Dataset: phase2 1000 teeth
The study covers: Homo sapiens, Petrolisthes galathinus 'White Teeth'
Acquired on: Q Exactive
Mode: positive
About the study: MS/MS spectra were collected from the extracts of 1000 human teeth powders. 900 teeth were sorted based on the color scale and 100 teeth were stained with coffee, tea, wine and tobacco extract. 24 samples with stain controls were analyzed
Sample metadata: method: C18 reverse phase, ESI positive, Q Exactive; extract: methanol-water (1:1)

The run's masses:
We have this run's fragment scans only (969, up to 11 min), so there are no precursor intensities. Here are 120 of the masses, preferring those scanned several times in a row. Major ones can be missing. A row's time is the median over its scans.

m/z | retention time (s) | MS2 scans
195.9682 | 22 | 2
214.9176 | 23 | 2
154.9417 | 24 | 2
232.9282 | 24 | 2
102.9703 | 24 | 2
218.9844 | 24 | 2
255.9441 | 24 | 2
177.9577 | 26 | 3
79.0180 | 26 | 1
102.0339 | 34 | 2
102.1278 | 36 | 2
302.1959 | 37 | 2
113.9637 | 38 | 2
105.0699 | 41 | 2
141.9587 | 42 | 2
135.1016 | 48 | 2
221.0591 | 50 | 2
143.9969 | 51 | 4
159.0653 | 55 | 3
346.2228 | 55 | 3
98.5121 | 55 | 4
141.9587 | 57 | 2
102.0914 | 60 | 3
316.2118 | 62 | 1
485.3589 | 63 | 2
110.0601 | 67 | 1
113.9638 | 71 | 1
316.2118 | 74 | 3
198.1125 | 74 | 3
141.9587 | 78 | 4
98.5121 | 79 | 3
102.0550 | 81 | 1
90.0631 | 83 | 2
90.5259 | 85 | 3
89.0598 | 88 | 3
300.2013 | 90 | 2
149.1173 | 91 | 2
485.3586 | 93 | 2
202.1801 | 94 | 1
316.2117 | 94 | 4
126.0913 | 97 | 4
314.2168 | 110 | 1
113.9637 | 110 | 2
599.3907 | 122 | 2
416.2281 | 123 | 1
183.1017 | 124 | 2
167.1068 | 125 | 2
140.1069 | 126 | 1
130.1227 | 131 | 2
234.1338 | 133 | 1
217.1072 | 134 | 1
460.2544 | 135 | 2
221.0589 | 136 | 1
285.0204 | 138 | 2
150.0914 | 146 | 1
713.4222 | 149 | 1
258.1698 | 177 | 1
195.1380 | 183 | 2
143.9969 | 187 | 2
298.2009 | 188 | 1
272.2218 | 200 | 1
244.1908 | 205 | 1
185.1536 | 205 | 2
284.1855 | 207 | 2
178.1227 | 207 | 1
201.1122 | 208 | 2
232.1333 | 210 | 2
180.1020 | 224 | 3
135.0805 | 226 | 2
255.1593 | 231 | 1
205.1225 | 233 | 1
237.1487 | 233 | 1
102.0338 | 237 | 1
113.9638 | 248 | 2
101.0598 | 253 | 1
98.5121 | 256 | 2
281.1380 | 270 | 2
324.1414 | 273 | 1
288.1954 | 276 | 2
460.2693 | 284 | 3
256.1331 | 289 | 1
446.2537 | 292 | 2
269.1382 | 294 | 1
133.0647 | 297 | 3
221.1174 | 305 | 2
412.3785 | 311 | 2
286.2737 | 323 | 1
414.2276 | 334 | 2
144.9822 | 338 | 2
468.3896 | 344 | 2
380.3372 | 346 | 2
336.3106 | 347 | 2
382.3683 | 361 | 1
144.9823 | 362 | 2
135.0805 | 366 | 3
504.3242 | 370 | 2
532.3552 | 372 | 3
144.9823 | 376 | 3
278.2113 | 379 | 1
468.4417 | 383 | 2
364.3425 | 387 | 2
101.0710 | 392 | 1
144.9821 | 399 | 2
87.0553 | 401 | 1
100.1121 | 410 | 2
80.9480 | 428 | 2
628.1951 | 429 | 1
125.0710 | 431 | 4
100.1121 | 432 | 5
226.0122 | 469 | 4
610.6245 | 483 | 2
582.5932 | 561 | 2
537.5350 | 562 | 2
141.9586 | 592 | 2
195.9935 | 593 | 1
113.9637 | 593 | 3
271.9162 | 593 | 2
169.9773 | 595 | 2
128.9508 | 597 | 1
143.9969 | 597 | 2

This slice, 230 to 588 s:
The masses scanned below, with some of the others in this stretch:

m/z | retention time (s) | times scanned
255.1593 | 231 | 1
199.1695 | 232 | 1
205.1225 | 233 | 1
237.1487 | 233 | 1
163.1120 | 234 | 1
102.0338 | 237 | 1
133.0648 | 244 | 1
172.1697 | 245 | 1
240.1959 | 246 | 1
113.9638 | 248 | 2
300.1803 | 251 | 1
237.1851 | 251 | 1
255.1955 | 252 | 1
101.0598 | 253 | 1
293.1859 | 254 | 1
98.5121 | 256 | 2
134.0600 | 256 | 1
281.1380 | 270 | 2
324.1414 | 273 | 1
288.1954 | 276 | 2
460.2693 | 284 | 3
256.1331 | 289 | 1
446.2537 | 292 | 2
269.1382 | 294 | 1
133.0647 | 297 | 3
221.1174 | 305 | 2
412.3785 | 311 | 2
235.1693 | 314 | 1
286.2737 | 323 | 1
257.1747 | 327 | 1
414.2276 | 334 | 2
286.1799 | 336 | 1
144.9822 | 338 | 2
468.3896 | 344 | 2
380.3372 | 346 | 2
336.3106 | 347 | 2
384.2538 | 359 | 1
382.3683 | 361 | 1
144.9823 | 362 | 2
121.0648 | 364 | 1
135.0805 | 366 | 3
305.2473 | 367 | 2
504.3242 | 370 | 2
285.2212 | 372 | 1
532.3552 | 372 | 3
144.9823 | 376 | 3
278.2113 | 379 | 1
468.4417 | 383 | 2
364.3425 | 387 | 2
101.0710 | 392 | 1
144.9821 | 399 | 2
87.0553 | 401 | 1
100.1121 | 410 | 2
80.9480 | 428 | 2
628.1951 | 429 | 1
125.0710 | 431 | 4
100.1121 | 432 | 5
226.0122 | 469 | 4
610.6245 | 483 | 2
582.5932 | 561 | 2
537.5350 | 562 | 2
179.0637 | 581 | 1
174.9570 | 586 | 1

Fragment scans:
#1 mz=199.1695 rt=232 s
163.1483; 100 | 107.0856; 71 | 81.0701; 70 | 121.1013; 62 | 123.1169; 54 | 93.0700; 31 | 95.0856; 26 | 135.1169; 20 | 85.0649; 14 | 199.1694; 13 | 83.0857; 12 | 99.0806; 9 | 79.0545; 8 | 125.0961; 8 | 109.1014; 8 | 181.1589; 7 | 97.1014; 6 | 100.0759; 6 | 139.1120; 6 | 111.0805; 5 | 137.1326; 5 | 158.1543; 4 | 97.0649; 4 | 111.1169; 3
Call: Ion C12H23O2+, likely [M+H]+ of C12H22O2; structure open.
Peaks: 199.1694: C12H23O2+ precursor; 181.1589: C12H21O+ loss of H2O; 163.1483: C12H19+ loss of 2 H2O; 139.1120: C9H15O+ loss of C3H8O; 137.1326: C10H17+ loss of C2H6O2; 135.1169: C10H15+; 125.0961: C8H13O+ loss of C4H10O; 123.1169: C9H15+ loss of C3H8O2; 121.1013: C9H13+; 111.0805: C7H11O+ loss of C5H12O; 109.1014: C8H13+ loss of C4H10O2; 107.0856: C8H11+; 99.0806: C6H11O+; 97.1014: C7H13+; 95.0856: C7H11+; 93.0700: C7H9+; 85.0649: C5H9O+; 83.0857: C6H11+; 81.0701: C6H9+; 79.0545: C6H7+

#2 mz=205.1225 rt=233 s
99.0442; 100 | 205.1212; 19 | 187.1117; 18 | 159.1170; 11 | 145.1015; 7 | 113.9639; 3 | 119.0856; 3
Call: Composition C13H17O2+; not identified further.
Peaks: 205.1212: C13H17O2+ precursor; 187.1117: C13H15O+ loss of H2O; 159.1170: C12H15+ loss of CH2O2; 145.1015: C11H13+ loss of C2H4O2; 99.0442: C5H7O2+

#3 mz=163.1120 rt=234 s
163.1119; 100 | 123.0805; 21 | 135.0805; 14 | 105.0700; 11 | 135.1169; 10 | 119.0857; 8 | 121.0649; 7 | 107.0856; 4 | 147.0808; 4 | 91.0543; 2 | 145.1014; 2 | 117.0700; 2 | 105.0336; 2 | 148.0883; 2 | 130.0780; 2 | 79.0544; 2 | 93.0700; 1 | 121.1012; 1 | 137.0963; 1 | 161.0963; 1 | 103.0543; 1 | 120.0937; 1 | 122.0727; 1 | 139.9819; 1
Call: Composition C11H15O+; not identified further.
Peaks: 163.1119: C11H15O+ precursor; 147.0808: C10H11O+ loss of CH4; 145.1014: C11H13+ loss of H2O; 137.0963: C9H13O+ loss of C2H2; 135.1169: C10H15+ loss of CO; 135.0805: C9H11O+ loss of C2H4; 123.0805: C8H11O+ loss of C3H4; 121.1012: C9H13+ loss of C2H2O; 121.0649: C8H9O+ loss of C3H6; 119.0857: C9H11+ loss of C2H4O; 117.0700: C9H9+ loss of C2H6O; 107.0856: C8H11+ loss of C3H4O; 105.0700: C8H9+ loss of C3H6O; 105.0336: C7H5O+ loss of C4H10; 103.0543: C8H7+ loss of C3H8O; 93.0700: C7H9+ loss of C4H6O; 91.0543: C7H7+ loss of C4H8O; 79.0544: C6H7+ loss of C5H8O

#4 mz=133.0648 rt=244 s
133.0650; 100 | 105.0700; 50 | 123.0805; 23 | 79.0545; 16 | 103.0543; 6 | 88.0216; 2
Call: Composition C9H9O+; not identified further. Likely class: Benzene and substituted derivatives.
Peaks: 133.0650: C9H9O+ precursor; 105.0700: C8H9+ loss of CO; 103.0543: C8H7+ loss of CH2O; 79.0545: C6H7+ loss of C3H2O

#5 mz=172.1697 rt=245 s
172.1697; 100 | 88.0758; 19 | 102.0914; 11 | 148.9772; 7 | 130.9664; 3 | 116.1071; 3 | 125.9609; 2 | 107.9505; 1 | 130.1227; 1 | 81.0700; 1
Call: Ion C10H22NO+, likely [M+H]+ of C10H21NO; structure open.
Peaks: 172.1697: C10H22NO+ precursor; 116.1071: C6H14NO+ loss of C4H8; 102.0914: C5H12NO+ loss of C5H10; 88.0758: C4H10NO+ loss of C6H12
Candidates for C10H21NO [M+H]+, with the chance of each: Decanamide, CCCCCCCCCC(N)=O (0.12); N,N-Dimethyloctanamide, CCCCCCCC(=O)N(C)C (0.07); other (0.81)

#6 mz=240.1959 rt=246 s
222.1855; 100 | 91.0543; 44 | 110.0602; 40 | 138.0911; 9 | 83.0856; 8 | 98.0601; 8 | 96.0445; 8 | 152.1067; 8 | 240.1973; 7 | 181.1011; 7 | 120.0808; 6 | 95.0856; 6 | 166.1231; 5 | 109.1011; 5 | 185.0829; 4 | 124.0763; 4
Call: Ion C14H26NO2+, likely [M+H]+ of C14H25NO2; structure open.
Peaks: 240.1973: C14H26NO2+ precursor; 222.1855: C14H24NO+ loss of H2O; 166.1231: C10H16NO+ loss of C4H10O; 152.1067: C9H14NO+ loss of C5H12O; 138.0911: C8H12NO+; 120.0808: C8H10N+; 110.0602: C6H8NO+; 109.1011: C8H13+; 98.0601: C5H8NO+; 96.0445: C5H6NO+; 95.0856: C7H11+; 91.0543: C7H7+; 83.0856: C6H11+

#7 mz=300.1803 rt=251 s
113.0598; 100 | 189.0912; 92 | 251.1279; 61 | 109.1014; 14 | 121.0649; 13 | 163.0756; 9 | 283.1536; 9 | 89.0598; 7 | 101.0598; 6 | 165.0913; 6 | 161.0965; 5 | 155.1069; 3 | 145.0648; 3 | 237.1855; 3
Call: Ion C15H26NO5+, likely [M+NH4]+ of C15H22O5; structure open.
Peaks: 283.1536: C15H23O5+ loss of NH3; 251.1279: C14H19O4+; 189.0912: C12H13O2+; 165.0913: C10H13O2+; 163.0756: C10H11O2+; 161.0965: C11H13O+; 121.0649: C8H9O+; 113.0598: C6H9O2+; 109.1014: C8H13+; 101.0598: C5H9O2+; 89.0598: C4H9O2+

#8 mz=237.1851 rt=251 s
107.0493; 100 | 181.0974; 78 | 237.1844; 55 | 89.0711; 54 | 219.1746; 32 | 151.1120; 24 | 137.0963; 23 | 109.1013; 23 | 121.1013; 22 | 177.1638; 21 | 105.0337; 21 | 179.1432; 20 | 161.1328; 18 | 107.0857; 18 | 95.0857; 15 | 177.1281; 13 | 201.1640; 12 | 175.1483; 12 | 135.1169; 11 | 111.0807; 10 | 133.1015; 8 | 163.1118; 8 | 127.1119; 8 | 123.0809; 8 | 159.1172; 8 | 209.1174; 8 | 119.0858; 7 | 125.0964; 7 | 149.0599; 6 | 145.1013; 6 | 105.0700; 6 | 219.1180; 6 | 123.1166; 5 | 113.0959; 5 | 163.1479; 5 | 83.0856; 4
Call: Composition C15H25O2+; not identified further.
Peaks: 237.1844: C15H25O2+ precursor; 219.1746: C15H23O+ loss of H2O; 201.1640: C15H21+ loss of 2 H2O; 179.1432: C12H19O+ loss of C3H6O; 177.1638: C13H21+ loss of C2H4O2; 177.1281: C12H17O+ loss of C3H8O; 175.1483: C13H19+ loss of C2H6O2; 163.1479: C12H19+ loss of C3H6O2; 163.1118: C11H15O+ loss of C4H10O; 161.1328: C12H17+ loss of C3H8O2; 159.1172: C12H15+; 151.1120: C10H15O+ loss of C5H10O; 137.0963: C9H13O+; 135.1169: C10H15+; 133.1015: C10H13+; 127.1119: C8H15O+; 125.0964: C8H13O+; 123.1166: C9H15+; 123.0809: C8H11O+; 121.1013: C9H13+; 119.0858: C9H11+; 113.0959: C7H13O+; 111.0807: C7H11O+; 109.1013: C8H13+; 107.0857: C8H11+; 107.0493: C7H7O+; 105.0700: C8H9+; 105.0337: C7H5O+; 95.0857: C7H11+; 83.0856: C6H11+

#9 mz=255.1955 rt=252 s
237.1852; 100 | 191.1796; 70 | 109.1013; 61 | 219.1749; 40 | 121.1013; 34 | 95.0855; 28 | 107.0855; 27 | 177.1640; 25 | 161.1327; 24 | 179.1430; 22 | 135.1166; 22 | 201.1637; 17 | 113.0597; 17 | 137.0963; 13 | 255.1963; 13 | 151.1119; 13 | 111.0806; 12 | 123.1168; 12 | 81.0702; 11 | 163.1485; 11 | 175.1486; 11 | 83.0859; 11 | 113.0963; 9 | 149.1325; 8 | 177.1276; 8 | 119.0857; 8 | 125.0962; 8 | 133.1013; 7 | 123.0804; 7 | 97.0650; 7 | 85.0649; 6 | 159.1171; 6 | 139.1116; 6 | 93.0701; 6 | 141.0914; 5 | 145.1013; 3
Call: Composition C15H27O3+; not identified further.
Peaks: 255.1963: C15H27O3+ precursor; 237.1852: C15H25O2+ loss of H2O; 219.1749: C15H23O+ loss of 2 H2O; 201.1637: C15H21+ loss of 3 H2O; 191.1796: C14H23+ loss of CH2O2 + H2O; 179.1430: C12H19O+ loss of C3H8O2; 177.1640: C13H21+ loss of C2H6O3; 177.1276: C12H17O+; 175.1486: C13H19+; 163.1485: C12H19+ loss of C3H8O3; 161.1327: C12H17+; 159.1171: C12H15+; 151.1119: C10H15O+; 149.1325: C11H17+; 141.0914: C8H13O2+; 139.1116: C9H15O+; 137.0963: C9H13O+; 135.1166: C10H15+; 133.1013: C10H13+; 125.0962: C8H13O+; 123.1168: C9H15+; 123.0804: C8H11O+; 121.1013: C9H13+; 119.0857: C9H11+; 113.0963: C7H13O+; 113.0597: C6H9O2+; 111.0806: C7H11O+; 109.1013: C8H13+; 107.0855: C8H11+; 97.0650: C6H9O+; 95.0855: C7H11+; 93.0701: C7H9+; 85.0649: C5H9O+; 83.0859: C6H11+; 81.0702: C6H9+

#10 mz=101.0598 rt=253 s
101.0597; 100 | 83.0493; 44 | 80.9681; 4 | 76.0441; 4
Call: Ion C5H9O2+, likely [M+H]+ of C5H8O2; structure open.
Peaks: 101.0597: C5H9O2+ precursor; 83.0493: C5H7O+ loss of H2O
Candidates for C5H8O2 [M+H]+, with the chance of each: Glutaraldehyde, O=CCCCC=O (0.11); 4-pentenoic acid, C=CCCC(=O)O (0.04); other (0.85)

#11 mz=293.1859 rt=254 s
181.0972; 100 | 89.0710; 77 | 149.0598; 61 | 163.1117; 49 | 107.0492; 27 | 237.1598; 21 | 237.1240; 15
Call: Ion C16H25N2O3+, likely [M+H]+ of C16H24N2O3; structure open. Likely class: Benzene and substituted derivatives.
Peaks: 237.1598: C13H21N2O2+ loss of C3H4O; 237.1240: C12H17N2O3+ loss of C4H8; 181.0972: C9H13N2O2+; 163.1117: C11H15O+; 149.0598: C9H9O2+; 107.0492: C7H7O+; 89.0710: C3H9N2O+
Candidates for C16H24N2O3 [M+H]+, with the chance of each: CCC(=O)NNC(=O)CCc1ccc(O)c(C(C)(C)C)c1 (in silico) (0.19); other (0.81)

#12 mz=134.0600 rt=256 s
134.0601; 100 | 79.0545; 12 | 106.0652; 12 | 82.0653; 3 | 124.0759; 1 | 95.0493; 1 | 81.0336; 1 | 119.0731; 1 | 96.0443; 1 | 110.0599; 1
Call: Composition C8H8NO+; not identified further.
Peaks: 134.0601: C8H8NO+ precursor; 106.0652: C7H8N+ loss of CO; 96.0443: C5H6NO+ loss of C3H2; 95.0493: C6H7O+ loss of C2HN; 81.0336: C5H5O+ loss of C3H3N; 79.0545: C6H7+ loss of C2HNO

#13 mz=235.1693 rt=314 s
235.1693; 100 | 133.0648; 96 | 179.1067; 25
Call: Composition C15H23O2+; not identified further.
Peaks: 235.1693: C15H23O2+ precursor; 179.1067: C11H15O2+ loss of C4H8; 133.0648: C9H9O+

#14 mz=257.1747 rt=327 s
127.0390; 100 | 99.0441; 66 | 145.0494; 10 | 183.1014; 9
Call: Ion C14H25O4+, likely [M+H]+ of C14H24O4; structure open.
Peaks: 183.1014: C10H15O3+ loss of C4H10O; 145.0494: C6H9O4+; 127.0390: C6H7O3+; 99.0441: C5H7O2+

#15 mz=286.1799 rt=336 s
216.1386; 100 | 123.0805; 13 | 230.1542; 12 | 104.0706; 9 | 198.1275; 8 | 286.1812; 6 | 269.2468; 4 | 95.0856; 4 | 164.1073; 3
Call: Ion formula probably C18H24NO2+.
Peaks: 286.1812: C18H24NO2+ precursor; 230.1542: C15H20NO+ loss of C3H4O; 216.1386: C14H18NO+ loss of C4H6O; 198.1275: C14H16N+ loss of C4H8O2; 123.0805: C8H11O+; 104.0706: C4H10NO2+

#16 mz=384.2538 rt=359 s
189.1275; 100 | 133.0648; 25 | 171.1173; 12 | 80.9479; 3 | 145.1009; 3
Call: Composition C24H34NO3+; not identified further.
Peaks: 189.1275: C13H17O+; 171.1173: C13H15+; 133.0648: C9H9O+

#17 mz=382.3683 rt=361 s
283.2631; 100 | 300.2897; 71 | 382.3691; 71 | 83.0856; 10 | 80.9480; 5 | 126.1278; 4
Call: Ion C24H48NO2+, likely [M+H]+ of C24H47NO2; structure open.
Peaks: 382.3691: C24H48NO2+ precursor; 300.2897: C18H38NO2+ loss of C6H10; 283.2631: C18H35O2+ loss of C6H13N; 126.1278: C8H16N+; 83.0856: C6H11+

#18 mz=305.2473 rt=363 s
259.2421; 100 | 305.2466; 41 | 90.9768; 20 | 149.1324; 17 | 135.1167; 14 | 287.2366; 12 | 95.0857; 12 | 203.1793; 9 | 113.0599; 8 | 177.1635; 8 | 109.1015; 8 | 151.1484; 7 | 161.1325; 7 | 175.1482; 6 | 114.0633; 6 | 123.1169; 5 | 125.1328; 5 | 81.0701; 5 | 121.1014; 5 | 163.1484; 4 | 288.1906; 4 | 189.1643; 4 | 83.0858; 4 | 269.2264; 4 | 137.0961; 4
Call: Ion C20H33O2+, likely [M+H]+ of C20H32O2; structure open.
Peaks: 305.2466: C20H33O2+ precursor; 287.2366: C20H31O+ loss of H2O; 259.2421: C19H31+ loss of CH2O2; 203.1793: C15H23+; 189.1643: C14H21+; 177.1635: C13H21+; 175.1482: C13H19+; 163.1484: C12H19+; 161.1325: C12H17+; 151.1484: C11H19+; 149.1324: C11H17+; 135.1167: C10H15+; 125.1328: C9H17+; 123.1169: C9H15+; 121.1014: C9H13+; 113.0599: C6H9O2+; 109.1015: C8H13+; 95.0857: C7H11+; 81.0701: C6H9+
Candidates for C20H32O2 [M+H]+, with the chance of each: Dihydroisopimaric acid, CCC1(C)CCC2C(=CCC3C(C)(C(=O)O)CCCC23C)C1 (0.10); 8-Abietenic acid, CC(C)C1CCC2=C(CCC3C(C)(C(=O)O)CCCC23C)C1 (0.03); other (0.87)

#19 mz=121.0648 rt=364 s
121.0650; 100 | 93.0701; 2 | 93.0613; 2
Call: Composition C8H9O+; not identified further. A better scan would help confirm this.
Peaks: 121.0650: C8H9O+ precursor; 93.0701: C7H9+ loss of CO

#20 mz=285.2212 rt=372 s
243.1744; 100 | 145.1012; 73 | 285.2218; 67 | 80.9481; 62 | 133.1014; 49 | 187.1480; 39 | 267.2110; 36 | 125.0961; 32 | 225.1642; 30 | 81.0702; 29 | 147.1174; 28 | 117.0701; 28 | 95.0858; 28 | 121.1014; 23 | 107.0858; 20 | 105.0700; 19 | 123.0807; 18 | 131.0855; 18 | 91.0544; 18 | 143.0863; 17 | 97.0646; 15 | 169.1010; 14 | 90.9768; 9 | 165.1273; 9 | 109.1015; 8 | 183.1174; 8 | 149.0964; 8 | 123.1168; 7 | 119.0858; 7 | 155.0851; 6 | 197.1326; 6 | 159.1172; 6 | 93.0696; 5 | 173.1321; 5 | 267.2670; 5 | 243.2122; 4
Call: Composition C20H29O+; not identified further. Likely class: Prenol lipids.
Peaks: 285.2218: C20H29O+ precursor; 267.2110: C20H27+ loss of H2O; 243.1744: C17H23O+ loss of C3H6; 225.1642: C17H21+ loss of C3H8O; 197.1326: C15H17+ loss of C5H12O; 187.1480: C14H19+ loss of C6H10O; 183.1174: C14H15+; 173.1321: C13H17+; 169.1010: C13H13+; 165.1273: C11H17O+; 159.1172: C12H15+; 155.0851: C12H11+; 149.0964: C10H13O+; 147.1174: C11H15+; 145.1012: C11H13+; 143.0863: C11H11+; 133.1014: C10H13+; 131.0855: C10H11+; 125.0961: C8H13O+; 123.1168: C9H15+; 123.0807: C8H11O+; 121.1014: C9H13+; 119.0858: C9H11+; 117.0701: C9H9+; 109.1015: C8H13+; 107.0858: C8H11+; 105.0700: C8H9+; 97.0646: C6H9O+; 95.0858: C7H11+; 93.0696: C7H9+; 91.0544: C7H7+; 81.0702: C6H9+

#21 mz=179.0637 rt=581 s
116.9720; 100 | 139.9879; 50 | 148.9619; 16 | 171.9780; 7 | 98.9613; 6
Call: Reads as inorganic or metal-containing ion.

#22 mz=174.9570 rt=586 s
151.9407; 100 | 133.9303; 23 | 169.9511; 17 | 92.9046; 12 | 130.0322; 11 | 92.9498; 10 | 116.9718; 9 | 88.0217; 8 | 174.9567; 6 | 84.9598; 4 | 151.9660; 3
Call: Reads as inorganic or metal-containing ion.

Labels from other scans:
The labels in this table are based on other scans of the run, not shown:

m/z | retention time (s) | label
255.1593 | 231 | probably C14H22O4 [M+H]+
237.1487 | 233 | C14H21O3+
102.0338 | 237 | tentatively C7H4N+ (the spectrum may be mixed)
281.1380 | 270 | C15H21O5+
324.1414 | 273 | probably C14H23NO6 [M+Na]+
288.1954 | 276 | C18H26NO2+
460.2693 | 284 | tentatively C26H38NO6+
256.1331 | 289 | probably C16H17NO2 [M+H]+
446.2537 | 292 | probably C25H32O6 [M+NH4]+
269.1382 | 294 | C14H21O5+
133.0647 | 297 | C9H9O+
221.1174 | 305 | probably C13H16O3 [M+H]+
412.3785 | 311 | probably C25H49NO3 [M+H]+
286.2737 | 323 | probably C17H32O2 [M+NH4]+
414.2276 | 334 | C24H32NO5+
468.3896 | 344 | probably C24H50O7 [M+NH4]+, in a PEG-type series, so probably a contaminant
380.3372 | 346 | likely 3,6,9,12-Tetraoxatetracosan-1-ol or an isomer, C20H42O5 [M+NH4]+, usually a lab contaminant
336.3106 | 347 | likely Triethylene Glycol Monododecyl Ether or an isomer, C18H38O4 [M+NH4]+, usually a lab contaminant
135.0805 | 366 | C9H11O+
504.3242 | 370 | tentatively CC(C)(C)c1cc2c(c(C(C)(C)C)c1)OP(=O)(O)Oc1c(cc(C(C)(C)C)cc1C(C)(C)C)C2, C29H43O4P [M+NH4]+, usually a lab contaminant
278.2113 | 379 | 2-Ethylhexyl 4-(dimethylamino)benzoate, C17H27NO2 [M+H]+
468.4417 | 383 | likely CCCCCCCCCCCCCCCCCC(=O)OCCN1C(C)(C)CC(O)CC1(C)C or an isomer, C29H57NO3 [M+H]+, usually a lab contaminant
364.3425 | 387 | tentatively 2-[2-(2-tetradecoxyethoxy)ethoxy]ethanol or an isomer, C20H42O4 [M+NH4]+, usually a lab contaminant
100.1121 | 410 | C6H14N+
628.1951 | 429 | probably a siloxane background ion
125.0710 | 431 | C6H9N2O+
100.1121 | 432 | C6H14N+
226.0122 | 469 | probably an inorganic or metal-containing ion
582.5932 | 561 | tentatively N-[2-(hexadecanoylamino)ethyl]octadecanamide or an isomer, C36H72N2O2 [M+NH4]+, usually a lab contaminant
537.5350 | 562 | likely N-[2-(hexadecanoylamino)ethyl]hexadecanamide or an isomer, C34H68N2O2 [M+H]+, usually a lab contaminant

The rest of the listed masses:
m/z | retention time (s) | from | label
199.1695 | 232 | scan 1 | probably C12H22O2 [M+H]+
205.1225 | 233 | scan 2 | C13H17O2+
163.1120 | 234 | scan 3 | C11H15O+
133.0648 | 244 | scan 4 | C9H9O+
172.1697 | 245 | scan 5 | probably C10H21NO [M+H]+
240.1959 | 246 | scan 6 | probably C14H25NO2 [M+H]+
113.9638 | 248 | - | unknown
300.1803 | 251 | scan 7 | probably C15H22O5 [M+NH4]+
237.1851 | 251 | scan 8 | C15H25O2+
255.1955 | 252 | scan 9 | C15H27O3+
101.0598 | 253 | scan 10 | probably C5H8O2 [M+H]+
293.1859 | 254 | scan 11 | probably C16H24N2O3 [M+H]+
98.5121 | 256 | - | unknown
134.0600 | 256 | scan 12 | C8H8NO+
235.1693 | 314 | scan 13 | C15H23O2+
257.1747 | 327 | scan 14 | probably C14H24O4 [M+H]+
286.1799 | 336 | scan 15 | tentatively C18H24NO2+
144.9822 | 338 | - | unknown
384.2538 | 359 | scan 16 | C24H34NO3+
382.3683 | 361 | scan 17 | probably C24H47NO2 [M+H]+
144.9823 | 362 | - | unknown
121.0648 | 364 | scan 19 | probably C8H9O+
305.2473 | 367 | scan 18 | probably C20H32O2 [M+H]+
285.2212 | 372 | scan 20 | C20H29O+
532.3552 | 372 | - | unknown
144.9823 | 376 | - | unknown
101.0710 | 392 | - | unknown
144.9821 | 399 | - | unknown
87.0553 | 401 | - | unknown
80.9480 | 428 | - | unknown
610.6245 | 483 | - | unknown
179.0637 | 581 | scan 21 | probably an inorganic or metal-containing ion
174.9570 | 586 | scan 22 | probably an inorganic or metal-containing ion